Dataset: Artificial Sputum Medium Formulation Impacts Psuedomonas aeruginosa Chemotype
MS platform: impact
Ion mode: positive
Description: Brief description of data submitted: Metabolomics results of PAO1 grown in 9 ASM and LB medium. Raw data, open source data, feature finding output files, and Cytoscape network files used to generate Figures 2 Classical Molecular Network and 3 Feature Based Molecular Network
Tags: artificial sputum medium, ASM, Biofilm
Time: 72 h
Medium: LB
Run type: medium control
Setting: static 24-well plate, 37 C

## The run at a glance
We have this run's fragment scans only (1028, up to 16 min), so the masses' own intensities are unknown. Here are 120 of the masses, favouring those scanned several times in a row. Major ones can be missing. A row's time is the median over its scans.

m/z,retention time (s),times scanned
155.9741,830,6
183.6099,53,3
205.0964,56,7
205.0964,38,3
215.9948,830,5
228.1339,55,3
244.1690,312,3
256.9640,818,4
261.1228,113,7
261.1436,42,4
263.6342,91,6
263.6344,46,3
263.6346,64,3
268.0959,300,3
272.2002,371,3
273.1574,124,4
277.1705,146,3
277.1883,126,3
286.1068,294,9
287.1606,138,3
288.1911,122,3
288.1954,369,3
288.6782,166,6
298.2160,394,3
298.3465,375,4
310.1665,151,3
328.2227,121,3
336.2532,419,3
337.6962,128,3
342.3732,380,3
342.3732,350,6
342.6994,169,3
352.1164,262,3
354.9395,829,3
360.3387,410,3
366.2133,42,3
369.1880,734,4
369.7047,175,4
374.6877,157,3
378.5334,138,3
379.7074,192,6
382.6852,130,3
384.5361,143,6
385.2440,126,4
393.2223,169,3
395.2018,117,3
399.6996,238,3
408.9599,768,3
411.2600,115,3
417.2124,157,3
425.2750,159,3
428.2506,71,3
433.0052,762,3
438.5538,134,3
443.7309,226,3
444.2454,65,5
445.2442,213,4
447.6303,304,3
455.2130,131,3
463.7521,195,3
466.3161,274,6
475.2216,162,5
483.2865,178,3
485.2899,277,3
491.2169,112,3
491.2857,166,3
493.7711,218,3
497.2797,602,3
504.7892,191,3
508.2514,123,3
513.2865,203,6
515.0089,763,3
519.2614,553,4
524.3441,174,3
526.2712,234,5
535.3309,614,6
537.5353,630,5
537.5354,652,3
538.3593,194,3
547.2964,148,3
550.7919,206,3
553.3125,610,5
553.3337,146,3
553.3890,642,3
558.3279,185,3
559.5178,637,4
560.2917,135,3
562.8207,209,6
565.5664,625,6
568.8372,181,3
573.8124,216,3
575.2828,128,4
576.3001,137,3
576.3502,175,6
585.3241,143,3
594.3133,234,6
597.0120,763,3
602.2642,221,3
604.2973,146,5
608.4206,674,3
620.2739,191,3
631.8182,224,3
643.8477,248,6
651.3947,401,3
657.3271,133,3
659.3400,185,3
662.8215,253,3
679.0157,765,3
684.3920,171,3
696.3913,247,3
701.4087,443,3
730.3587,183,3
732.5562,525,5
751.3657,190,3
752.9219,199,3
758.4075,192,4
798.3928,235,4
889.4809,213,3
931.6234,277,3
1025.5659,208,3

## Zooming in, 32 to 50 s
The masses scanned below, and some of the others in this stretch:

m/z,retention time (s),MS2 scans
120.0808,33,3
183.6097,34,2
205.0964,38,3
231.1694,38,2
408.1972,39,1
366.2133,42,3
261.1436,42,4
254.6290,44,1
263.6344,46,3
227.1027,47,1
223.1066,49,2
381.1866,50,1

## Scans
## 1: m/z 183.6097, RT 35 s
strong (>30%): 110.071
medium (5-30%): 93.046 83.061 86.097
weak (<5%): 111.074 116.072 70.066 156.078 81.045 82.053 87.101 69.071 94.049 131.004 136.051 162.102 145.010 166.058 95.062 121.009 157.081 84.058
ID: Unknown.

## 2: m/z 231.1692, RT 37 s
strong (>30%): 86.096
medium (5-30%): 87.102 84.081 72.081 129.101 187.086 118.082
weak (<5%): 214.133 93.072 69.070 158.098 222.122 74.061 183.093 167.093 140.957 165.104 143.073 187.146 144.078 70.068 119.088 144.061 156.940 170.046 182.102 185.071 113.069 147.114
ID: Ion C11H23N2O3+, likely [M+H]+ of C11H22N2O3; structure open. A better scan would help confirm this.

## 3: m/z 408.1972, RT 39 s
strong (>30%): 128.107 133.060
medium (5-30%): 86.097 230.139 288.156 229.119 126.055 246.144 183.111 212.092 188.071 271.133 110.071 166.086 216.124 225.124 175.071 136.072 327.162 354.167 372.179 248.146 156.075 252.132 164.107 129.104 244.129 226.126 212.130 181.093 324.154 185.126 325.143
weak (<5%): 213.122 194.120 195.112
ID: Ion C16H30N3O9+, likely [M+H]+ of C16H29N3O9; structure open. A better scan would help confirm this.

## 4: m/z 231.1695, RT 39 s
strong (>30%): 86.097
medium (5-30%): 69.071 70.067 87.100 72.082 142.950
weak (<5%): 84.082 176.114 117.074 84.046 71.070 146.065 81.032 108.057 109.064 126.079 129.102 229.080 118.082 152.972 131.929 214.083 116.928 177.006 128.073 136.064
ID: Tentatively H-Ile-Val-OH, CCC(C)C(N)C(=O)NC(C(=O)O)C(C)C or a related isomer (C11H22N2O3, [M+H]+). A better scan would help confirm this.
Chance of each structure for C11H22N2O3 [M+H]+: H-Ile-Val-OH, CCC(C)C(N)C(=O)NC(C(=O)O)C(C)C (0.10); Leucylvaline, CC(C)CC(N)C(=O)NC(C(=O)O)C(C)C (0.08); not listed (0.82)

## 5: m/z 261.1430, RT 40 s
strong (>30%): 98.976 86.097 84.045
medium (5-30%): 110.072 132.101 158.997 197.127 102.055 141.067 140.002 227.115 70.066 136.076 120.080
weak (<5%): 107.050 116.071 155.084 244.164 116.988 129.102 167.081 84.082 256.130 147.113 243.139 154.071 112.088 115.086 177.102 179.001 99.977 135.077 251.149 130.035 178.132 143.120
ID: Best ion formula, uncertain: C11H21N2O5+.

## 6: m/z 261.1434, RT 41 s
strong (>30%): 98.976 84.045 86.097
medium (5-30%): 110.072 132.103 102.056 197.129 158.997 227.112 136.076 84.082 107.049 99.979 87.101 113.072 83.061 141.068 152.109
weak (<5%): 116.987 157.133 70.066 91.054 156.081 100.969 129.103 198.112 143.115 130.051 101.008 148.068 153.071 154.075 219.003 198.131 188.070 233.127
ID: Best ion formula, uncertain: C11H21N2O5+.

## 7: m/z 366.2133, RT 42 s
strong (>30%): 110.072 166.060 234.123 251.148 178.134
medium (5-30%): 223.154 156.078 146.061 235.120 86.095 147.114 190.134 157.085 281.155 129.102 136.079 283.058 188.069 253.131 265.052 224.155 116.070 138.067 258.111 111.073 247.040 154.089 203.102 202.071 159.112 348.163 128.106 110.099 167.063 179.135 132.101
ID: Ion C17H28N5O4+, likely [M+H]+ of C17H27N5O4; structure open. A better scan would help confirm this.
Chance of each structure for C17H27N5O4 [M+H]+: CC(C)CC(N)C(=O)NC(Cc1cnc[nH]1)C(=O)N1CCCC1C(=O)O (0.38); CCC(C)C(N)C(=O)NC(Cc1cnc[nH]1)C(=O)N1CCCC1C(=O)O (0.09); not listed (0.53)

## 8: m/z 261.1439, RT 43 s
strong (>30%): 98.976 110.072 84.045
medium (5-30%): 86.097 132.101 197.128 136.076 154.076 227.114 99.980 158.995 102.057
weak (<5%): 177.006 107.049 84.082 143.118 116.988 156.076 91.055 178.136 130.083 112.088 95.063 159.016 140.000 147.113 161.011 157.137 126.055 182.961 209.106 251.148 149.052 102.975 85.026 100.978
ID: Best ion formula, uncertain: C11H21N2O5+. This ion alone may not settle the call.

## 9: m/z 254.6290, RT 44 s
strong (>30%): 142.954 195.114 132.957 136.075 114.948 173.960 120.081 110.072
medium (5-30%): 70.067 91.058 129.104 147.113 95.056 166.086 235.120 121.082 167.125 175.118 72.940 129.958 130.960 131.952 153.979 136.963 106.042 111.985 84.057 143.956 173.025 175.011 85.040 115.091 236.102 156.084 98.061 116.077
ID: Unknown.

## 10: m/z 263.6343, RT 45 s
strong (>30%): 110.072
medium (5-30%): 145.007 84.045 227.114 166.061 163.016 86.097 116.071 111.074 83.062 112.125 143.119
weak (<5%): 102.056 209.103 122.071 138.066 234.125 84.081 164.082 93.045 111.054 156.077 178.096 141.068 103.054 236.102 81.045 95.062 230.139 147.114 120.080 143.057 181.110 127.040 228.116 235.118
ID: Not annotated.

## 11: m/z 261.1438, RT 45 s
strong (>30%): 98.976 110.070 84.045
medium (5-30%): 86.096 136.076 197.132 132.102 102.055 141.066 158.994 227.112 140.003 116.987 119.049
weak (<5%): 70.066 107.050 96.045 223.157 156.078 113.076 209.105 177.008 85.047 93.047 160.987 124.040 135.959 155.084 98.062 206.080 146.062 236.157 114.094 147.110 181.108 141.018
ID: Best ion formula, uncertain: C11H21N2O5+. This ion alone may not settle the call. Some main peaks are unassigned, so the spectrum may be mixed.

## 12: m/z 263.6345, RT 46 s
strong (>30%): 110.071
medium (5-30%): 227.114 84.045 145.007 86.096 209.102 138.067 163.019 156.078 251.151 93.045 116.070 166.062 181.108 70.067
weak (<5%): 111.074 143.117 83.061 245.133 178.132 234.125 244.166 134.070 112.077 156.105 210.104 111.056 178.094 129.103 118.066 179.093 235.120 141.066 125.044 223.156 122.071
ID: Unassigned.

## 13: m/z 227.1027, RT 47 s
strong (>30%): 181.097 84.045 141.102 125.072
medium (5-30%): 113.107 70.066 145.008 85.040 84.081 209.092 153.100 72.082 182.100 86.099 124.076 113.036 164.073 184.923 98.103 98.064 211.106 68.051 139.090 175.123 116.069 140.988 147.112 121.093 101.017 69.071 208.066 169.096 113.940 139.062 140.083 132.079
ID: Ion C10H15N2O4+, likely [M+H]+ of C10H14N2O4; structure open. A better scan would help confirm this.
Chance of each structure for C10H14N2O4 [M+H]+: Cyclo(Pro-Glu), O=C(O)CCC1NC(=O)C2CCCN2C1=O (0.13); not listed (0.87)

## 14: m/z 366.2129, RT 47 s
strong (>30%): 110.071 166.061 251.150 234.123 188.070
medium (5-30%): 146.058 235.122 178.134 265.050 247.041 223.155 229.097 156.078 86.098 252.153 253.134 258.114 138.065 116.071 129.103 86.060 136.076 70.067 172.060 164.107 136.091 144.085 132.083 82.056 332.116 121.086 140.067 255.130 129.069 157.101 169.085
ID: Tentatively CC(C)CC(N)C(=O)NC(Cc1cnc[nH]1)C(=O)N1CCCC1C(=O)O or a related isomer (C17H27N5O4, [M+H]+).
Chance of each structure for C17H27N5O4 [M+H]+: CC(C)CC(N)C(=O)NC(Cc1cnc[nH]1)C(=O)N1CCCC1C(=O)O (0.19); CCC(C)C(N)C(=O)NC(Cc1cnc[nH]1)C(=O)N1CCCC1C(=O)O (0.12); not listed (0.69)

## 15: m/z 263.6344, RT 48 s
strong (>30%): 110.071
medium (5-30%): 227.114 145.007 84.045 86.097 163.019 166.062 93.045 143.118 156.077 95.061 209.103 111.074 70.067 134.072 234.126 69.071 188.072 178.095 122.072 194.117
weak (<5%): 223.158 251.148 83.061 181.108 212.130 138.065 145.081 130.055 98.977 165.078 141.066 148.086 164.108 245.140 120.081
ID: Unknown.

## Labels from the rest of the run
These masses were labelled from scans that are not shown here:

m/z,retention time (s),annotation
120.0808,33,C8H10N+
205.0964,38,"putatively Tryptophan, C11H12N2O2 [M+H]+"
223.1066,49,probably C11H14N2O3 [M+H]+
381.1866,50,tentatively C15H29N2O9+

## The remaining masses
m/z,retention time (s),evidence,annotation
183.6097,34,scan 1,no label
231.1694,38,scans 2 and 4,"tentatively H-Ile-Val-OH or an isomer, C11H22N2O3 [M+H]+"
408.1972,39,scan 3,probably C16H29N3O9 [M+H]+
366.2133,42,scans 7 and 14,"tentatively CC(C)CC(N)C(=O)NC(Cc1cnc[nH]1)C(=O)N1CCCC1C(=O)O or an isomer, C17H27N5O4 [M+H]+"
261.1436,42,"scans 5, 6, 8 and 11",tentatively C11H21N2O5+
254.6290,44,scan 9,no label
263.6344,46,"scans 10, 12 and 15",no label
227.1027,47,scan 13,probably C10H14N2O4 [M+H]+